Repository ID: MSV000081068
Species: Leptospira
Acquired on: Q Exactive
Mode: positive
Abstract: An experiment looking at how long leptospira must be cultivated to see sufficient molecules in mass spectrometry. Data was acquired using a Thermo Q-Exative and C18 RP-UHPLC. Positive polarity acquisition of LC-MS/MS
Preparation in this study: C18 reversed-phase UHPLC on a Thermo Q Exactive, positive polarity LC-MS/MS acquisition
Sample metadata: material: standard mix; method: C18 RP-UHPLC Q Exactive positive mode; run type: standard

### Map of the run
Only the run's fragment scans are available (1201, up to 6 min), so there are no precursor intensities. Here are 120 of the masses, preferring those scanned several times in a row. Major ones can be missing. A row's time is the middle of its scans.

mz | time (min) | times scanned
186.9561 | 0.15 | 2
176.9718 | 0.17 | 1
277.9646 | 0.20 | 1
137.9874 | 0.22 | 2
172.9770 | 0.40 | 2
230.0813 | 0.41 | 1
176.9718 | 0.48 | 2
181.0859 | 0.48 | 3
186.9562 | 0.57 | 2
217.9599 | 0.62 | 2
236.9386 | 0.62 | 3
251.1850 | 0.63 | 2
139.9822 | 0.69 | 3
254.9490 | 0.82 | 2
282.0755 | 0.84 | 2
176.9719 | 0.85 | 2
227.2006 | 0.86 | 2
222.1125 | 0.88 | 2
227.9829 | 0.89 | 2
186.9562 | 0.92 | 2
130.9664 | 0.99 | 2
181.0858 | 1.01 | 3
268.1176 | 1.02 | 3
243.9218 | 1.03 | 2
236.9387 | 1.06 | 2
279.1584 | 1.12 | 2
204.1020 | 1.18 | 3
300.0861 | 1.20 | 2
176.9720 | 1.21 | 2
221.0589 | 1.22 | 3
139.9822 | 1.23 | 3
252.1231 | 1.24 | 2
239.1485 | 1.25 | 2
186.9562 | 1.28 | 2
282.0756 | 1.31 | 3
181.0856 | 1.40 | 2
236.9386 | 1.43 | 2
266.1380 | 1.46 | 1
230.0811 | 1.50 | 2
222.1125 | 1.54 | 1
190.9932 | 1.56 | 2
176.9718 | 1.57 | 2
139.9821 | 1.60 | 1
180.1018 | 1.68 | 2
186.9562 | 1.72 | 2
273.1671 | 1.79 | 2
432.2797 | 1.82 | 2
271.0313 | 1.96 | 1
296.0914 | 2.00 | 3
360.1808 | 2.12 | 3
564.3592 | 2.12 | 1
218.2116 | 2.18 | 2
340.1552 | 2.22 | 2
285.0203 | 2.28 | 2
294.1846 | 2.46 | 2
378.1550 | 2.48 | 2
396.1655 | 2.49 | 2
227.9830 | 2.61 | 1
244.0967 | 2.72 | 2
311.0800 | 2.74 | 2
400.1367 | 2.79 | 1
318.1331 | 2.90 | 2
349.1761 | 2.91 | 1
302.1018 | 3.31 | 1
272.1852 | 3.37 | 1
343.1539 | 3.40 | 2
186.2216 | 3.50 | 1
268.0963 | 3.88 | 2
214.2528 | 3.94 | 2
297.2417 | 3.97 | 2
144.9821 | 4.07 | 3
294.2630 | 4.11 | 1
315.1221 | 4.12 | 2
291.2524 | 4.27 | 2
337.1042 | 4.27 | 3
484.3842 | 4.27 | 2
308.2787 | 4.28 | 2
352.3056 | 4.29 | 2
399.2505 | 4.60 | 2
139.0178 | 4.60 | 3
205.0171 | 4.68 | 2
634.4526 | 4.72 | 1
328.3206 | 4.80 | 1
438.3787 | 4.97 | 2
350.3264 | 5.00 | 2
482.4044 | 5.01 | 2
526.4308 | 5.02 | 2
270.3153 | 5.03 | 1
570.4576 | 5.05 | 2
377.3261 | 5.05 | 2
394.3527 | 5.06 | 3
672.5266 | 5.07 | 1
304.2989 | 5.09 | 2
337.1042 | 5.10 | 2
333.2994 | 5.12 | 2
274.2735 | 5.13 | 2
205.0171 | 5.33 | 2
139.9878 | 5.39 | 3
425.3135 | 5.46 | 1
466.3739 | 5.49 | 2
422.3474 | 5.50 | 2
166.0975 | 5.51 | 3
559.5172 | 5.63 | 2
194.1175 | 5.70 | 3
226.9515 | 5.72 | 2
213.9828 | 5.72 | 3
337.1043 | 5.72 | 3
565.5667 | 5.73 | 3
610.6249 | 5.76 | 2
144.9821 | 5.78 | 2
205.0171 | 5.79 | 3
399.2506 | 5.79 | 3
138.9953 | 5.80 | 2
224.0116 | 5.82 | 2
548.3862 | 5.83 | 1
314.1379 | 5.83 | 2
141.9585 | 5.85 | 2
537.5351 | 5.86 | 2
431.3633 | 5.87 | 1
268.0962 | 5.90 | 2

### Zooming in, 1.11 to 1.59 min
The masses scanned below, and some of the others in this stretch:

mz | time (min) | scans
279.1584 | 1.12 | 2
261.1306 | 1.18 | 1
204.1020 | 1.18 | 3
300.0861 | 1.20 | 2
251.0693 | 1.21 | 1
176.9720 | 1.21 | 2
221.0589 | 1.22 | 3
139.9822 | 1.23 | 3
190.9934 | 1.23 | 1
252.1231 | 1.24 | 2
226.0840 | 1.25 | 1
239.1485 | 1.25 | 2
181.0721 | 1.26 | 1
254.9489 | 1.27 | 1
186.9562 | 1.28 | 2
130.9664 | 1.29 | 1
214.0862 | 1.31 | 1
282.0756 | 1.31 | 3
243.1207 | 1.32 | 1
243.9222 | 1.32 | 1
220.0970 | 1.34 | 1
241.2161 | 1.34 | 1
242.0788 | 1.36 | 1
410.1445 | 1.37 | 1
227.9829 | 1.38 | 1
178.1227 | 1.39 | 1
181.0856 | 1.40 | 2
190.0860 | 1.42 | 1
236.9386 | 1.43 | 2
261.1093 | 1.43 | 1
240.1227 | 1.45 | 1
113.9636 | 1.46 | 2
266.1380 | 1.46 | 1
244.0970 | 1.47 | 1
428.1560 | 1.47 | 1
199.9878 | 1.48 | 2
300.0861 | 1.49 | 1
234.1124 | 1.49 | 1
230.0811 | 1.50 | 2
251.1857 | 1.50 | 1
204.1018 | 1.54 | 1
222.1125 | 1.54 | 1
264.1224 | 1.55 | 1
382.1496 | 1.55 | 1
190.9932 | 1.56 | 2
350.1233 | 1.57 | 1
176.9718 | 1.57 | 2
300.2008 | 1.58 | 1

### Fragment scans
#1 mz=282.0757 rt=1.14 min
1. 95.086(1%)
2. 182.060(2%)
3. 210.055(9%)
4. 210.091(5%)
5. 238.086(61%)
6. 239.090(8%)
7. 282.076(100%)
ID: Ion formula C16H12NO4+; adduct and structure open.
Peak assignments: 210.055: C13H8NO2+; 210.091: C14H12NO+; 238.086: C15H12NO2+; 282.076: C16H12NO4+ (precursor)

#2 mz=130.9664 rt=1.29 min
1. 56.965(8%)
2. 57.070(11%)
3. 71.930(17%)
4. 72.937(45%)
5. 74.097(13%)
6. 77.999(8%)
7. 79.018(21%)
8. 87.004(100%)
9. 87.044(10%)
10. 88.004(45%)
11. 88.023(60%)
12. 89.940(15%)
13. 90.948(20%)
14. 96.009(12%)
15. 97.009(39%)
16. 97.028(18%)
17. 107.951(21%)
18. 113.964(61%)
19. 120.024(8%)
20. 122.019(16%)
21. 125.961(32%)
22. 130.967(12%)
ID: Likely iron adduct ion: FeC2H5NO2+.

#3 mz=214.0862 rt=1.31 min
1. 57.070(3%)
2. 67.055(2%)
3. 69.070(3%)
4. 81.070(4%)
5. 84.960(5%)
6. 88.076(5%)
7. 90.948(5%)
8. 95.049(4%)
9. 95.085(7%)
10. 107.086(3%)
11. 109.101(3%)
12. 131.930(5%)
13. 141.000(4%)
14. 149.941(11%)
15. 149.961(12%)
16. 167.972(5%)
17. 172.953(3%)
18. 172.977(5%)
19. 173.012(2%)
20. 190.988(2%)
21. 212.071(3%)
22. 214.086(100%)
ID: Low-mass fragments fit 88.076 C4H10NO+, 81.070 C6H9+, 69.070 C5H9+, 67.055 C5H7+, 57.070 C4H9+.

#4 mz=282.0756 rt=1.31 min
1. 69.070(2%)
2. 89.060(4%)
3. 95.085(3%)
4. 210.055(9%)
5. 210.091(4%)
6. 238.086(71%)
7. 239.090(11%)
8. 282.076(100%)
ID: Tentative composition C16H12NO4+.
Peak assignments: 210.055: C13H8NO2+; 210.091: C14H12NO+; 238.086: C15H12NO2+; 282.076: C16H12NO4+ (precursor)

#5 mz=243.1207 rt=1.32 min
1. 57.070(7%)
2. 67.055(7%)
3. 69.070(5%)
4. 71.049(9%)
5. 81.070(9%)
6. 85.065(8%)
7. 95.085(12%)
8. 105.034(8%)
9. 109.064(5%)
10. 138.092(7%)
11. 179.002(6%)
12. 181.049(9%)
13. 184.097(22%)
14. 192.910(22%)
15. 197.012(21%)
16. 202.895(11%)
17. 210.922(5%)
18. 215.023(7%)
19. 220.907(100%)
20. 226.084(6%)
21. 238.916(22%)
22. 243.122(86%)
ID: Low-mass fragments fit 138.092 C8H12NO+, 95.085 C7H11+, 81.070 C6H9+, 71.049 C4H7O+, 67.055 C5H7+, 57.070 C4H9+.

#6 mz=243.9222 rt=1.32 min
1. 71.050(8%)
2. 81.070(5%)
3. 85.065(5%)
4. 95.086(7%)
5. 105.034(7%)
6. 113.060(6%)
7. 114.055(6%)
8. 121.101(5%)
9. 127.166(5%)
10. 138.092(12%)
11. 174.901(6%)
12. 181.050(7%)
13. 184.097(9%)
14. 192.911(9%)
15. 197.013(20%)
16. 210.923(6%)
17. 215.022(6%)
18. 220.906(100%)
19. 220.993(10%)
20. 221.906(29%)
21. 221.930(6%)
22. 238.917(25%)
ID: Not annotated.

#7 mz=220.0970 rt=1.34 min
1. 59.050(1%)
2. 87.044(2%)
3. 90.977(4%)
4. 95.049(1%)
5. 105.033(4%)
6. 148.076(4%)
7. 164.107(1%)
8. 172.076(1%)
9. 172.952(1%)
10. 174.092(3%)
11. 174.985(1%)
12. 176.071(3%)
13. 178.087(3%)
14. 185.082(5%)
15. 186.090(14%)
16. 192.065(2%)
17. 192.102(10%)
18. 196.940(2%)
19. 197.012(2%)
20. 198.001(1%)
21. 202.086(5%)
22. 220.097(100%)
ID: Ion formula C12H14NO3+; adduct and structure open.
Peak assignments: 59.050: C3H7O+; 87.044: C4H7O2+; 95.049: C6H7O+; 105.033: C7H5O+; 148.076: C9H10NO+; 164.107: C10H14NO+; 172.076: C11H10NO+; 174.092: C11H12NO+; 176.071: C10H10NO2+; 178.087: C10H12NO2+; 192.065: C10H10NO3+; 192.102: C11H14NO2+; 202.086: C12H12NO2+; 220.097: C12H14NO3+ (precursor)

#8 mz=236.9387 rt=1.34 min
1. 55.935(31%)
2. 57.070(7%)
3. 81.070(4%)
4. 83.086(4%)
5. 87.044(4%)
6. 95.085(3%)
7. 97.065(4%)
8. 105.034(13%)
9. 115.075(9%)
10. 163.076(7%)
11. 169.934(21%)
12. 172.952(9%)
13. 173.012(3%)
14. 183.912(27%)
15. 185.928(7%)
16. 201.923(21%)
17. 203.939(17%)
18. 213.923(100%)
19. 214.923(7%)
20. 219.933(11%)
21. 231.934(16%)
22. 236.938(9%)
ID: Likely inorganic or metal-containing ion.

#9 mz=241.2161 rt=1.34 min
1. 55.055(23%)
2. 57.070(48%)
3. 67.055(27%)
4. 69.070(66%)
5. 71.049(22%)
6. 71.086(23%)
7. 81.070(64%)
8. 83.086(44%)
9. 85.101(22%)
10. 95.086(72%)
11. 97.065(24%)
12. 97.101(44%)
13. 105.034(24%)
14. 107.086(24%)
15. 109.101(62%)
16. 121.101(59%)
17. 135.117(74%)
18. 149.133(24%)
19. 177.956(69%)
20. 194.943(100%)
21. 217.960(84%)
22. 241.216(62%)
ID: Ion formula C15H29O2+; adduct and structure open.
Peak assignments: 55.055: C4H7+; 57.070: C4H9+; 67.055: C5H7+; 69.070: C5H9+; 71.049: C4H7O+; 71.086: C5H11+; 81.070: C6H9+; 83.086: C6H11+; 85.101: C6H13+; 95.086: C7H11+; 97.065: C6H9O+; 97.101: C7H13+; 107.086: C8H11+; 109.101: C8H13+; 121.101: C9H13+; 241.216: C15H29O2+ (precursor)

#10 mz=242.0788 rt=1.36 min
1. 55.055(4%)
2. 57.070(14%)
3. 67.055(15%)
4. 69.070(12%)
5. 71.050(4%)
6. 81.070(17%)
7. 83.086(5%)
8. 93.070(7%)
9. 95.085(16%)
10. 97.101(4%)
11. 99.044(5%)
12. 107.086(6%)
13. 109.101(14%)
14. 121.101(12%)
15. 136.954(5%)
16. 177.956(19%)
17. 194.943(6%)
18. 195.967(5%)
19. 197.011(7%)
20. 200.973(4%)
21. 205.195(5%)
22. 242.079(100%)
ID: Ion formula C12H13NNaO3+; adduct and structure open. This ion alone may not settle the call.
Peak assignments: 55.055: C4H7+; 57.070: C4H9+; 67.055: C5H7+; 69.070: C5H9+; 71.050: C4H7O+; 81.070: C6H9+; 83.086: C6H11+; 93.070: C7H9+; 95.085: C7H11+; 99.044: C5H7O2+; 107.086: C8H11+; 121.101: C9H13+; 242.079: C12H13NNaO3+ (precursor)

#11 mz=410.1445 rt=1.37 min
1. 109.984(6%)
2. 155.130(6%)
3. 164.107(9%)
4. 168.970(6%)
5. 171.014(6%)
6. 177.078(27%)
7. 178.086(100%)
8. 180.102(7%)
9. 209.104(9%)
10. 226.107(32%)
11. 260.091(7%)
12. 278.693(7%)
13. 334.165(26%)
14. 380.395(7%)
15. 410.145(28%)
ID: Ranked ion formulas (unconfirmed): C19H24NO9+ 0.89. If right, neutral C19H20O9, [M+NH4]+. Assuming C19H24NO9+: assigned ions: 260.091 C14H14NO4+, 226.107 C11H16NO4+, 180.102 C10H14NO2+, 178.086 C10H12NO2+, 164.107 C10H14NO+.

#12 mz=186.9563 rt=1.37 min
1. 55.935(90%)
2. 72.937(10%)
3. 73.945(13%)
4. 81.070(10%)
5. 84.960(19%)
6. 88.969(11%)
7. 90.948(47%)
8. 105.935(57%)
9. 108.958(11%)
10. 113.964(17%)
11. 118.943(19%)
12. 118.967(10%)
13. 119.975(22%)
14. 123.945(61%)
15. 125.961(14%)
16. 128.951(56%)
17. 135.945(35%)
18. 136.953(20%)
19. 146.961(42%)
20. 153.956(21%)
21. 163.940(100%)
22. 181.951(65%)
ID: Likely inorganic or metal-containing ion.

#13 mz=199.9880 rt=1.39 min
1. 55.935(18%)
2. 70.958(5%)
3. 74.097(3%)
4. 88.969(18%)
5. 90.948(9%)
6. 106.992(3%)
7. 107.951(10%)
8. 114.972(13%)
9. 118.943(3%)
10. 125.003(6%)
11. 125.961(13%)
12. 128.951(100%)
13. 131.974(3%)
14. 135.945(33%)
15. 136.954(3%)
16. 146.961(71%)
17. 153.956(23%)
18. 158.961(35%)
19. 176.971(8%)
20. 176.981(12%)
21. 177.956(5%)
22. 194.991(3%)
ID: Likely inorganic or metal-containing ion.

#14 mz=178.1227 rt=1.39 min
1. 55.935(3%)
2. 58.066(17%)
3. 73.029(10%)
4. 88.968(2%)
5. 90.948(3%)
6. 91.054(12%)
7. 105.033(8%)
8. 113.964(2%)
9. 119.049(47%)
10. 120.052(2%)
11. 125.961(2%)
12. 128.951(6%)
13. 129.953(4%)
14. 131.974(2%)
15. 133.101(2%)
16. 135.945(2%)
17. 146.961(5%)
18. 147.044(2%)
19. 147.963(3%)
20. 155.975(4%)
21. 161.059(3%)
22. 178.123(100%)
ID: [M]+ of C11H16NO, probably trimethyl(phenacyl)azanium, C[N+](C)(C)CC(=O)c1ccccc1. A better scan would help confirm this.
Peak assignments: 58.066: C3H8N+ dimethyliminium; 91.054: C7H7+; 105.033: C7H5O+ benzoyl; 119.049: C8H7O+ (*CC(=O)c1ccccc1); 133.101: C10H13+; 178.123: C11H16NO+ (precursor)
Structure candidates for C11H16NO [M]+, most likely first: trimethyl(phenacyl)azanium, C[N+](C)(C)CC(=O)c1ccccc1 0.72; none of these 0.28

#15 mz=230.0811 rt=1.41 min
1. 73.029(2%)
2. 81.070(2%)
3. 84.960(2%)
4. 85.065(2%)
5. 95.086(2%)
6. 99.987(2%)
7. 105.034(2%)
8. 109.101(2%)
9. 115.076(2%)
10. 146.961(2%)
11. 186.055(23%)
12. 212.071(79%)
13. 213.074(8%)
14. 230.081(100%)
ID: Tentative composition C13H12NO3+.
Peak assignments: 186.055: C11H8NO2+; 212.071: C13H10NO2+; 230.081: C13H12NO3+ (precursor)

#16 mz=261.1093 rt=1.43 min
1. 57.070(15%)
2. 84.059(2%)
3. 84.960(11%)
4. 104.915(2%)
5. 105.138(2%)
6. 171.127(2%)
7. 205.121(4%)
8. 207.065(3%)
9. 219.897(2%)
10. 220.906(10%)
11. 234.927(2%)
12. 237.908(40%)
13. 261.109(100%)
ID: Ion formula C13H18NaO4+; adduct and structure open. This ion alone may not settle the call.

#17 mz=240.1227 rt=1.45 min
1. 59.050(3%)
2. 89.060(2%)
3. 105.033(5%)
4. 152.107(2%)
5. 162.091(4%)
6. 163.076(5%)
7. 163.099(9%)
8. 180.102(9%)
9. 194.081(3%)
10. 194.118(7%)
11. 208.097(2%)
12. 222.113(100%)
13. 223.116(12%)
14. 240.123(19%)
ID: Likely formula C12H17NO4 ([M+H]+, ion C12H18NO4+).
Peak assignments: 105.033: C7H5O+; 163.076: C10H11O2+; 180.102: C10H14NO2+; 194.118: C11H16NO2+; 222.113: C12H16NO3+; 240.123: C12H18NO4+ (precursor)

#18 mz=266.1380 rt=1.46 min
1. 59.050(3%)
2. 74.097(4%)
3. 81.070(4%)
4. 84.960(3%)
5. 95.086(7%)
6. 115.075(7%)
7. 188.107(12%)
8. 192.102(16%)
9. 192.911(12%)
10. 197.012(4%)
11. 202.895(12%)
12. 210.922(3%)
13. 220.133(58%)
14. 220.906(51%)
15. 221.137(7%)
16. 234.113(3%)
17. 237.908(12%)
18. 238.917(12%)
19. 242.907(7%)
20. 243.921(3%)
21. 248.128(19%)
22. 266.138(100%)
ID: Ion formula C14H20NO4+; adduct and structure open.
Peak assignments: 59.050: C3H7O+; 74.097: C4H12N+; 81.070: C6H9+; 95.086: C7H11+; 115.075: C6H11O2+; 188.107: C12H14NO+; 192.102: C11H14NO2+; 220.133: C13H18NO2+; 234.113: C13H16NO3+; 248.128: C14H18NO3+; 266.138: C14H20NO4+ (precursor)

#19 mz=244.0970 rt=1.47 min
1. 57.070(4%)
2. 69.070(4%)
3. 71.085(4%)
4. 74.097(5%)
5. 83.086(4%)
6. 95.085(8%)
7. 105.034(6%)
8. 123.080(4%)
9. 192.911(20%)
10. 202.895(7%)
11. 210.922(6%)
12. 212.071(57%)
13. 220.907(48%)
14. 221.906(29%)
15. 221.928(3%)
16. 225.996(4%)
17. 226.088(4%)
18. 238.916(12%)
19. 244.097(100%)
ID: Losses from the precursor: CH4O to 212.071. Low-mass fragments fit 95.085 C7H11+, 74.097 C4H12N+, 69.070 C5H9+, 57.070 C4H9+.

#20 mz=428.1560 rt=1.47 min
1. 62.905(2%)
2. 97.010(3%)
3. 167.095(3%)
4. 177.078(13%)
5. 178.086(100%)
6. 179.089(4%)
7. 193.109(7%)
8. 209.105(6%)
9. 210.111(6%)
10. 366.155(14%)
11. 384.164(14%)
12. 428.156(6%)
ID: Tentative composition C19H26NO10+.
Peak assignments: 177.078: C10H11NO2+•; 178.086: C10H12NO2+; 366.155: C18H24NO7+; 384.164: C18H26NO8+; 428.156: C19H26NO10+ (precursor)

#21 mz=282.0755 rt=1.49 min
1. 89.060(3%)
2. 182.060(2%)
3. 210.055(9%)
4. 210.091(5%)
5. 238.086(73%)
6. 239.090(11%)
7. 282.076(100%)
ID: Ion formula C16H12NO4+; adduct and structure open.
Peak assignments: 210.055: C13H8NO2+; 210.091: C14H12NO+; 238.086: C15H12NO2+; 282.076: C16H12NO4+ (precursor)

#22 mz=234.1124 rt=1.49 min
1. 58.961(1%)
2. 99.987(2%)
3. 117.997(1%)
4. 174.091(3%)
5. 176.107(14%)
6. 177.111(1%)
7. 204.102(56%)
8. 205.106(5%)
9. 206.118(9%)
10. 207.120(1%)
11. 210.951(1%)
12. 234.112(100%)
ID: Likely formula C13H15NO3 ([M+H]+, ion C13H16NO3+).
Peak assignments: 174.091: C11H12NO+; 176.107: C11H14NO+; 204.102: C12H14NO2+; 206.118: C12H16NO2+; 234.112: C13H16NO3+ (precursor)

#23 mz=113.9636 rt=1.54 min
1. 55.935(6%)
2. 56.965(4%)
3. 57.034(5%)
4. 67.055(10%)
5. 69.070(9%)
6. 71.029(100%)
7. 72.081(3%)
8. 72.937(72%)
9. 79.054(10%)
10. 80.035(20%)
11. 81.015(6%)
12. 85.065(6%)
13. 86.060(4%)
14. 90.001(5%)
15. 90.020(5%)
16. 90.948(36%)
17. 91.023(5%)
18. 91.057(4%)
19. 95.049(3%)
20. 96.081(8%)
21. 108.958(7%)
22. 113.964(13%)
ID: Likely iron adduct ion: FeC2H4NO+. A better scan would help confirm this.

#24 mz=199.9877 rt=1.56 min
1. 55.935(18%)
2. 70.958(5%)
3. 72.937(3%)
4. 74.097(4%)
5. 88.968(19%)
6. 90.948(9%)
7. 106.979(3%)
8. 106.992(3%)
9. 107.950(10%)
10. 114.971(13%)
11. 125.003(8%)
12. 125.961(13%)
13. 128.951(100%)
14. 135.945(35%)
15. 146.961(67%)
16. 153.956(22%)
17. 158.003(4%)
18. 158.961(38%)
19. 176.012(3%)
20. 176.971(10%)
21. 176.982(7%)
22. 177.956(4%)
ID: Likely inorganic or metal-containing ion.

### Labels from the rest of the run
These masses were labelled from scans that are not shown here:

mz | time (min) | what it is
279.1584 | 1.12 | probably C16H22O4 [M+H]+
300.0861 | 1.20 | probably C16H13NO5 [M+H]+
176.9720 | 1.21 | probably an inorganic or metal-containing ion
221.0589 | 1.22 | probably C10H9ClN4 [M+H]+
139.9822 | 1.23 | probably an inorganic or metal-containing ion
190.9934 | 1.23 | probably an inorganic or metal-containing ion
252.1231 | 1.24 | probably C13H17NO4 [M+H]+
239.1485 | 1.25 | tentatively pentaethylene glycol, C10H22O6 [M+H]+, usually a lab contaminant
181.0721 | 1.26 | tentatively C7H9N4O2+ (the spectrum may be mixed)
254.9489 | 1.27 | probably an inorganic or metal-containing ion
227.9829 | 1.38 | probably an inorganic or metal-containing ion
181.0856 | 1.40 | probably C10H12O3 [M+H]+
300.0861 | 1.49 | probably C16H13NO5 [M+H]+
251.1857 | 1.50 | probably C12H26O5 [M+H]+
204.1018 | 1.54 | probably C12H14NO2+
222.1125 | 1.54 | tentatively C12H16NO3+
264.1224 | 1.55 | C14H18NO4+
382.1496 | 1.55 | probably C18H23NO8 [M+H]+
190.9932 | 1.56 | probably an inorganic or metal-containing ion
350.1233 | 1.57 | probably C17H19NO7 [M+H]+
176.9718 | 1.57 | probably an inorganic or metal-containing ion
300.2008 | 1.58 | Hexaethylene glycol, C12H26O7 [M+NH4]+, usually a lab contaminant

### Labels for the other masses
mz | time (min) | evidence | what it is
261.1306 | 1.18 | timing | probably [M+Na]+ of the molecule that gives 239.1485 (tentatively pentaethylene glycol), usually a lab contaminant
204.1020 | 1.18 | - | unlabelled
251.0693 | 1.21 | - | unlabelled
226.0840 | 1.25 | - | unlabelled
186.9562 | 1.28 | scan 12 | probably an inorganic or metal-containing ion
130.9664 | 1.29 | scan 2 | probably an iron adduct ion
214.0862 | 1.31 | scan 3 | unlabelled
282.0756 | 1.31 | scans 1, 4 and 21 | C16H12NO4+
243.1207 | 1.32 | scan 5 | unlabelled
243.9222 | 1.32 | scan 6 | unlabelled
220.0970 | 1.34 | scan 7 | C12H14NO3+
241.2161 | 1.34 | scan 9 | C15H29O2+
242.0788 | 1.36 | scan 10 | probably C12H13NNaO3+
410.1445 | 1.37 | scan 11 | unlabelled
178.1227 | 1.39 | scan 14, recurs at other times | likely trimethyl(phenacyl)azanium, C11H16NO [M]+ (perhaps background, or a peak's tail)
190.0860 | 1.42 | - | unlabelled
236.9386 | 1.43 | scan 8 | probably an inorganic or metal-containing ion
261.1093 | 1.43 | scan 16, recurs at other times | probably C13H18NaO4+ (perhaps background, or a peak's tail)
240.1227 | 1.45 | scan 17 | probably C12H17NO4 [M+H]+
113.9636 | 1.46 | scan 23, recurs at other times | probably an iron adduct ion (perhaps background, or a peak's tail)
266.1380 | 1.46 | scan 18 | C14H20NO4+
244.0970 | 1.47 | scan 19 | unlabelled
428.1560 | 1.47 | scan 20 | tentatively C19H26NO10+
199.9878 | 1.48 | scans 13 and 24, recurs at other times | probably an inorganic or metal-containing ion (perhaps background, or a peak's tail)
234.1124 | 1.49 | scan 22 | probably C13H15NO3 [M+H]+
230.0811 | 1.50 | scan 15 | tentatively C13H12NO3+

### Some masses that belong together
- At 1.25 min, 2 masses probably come from one molecule, tentatively pentaethylene glycol (C10H22O6), usually a lab contaminant: 239.1485 [M+H]+ and 261.1306 [M+Na]+.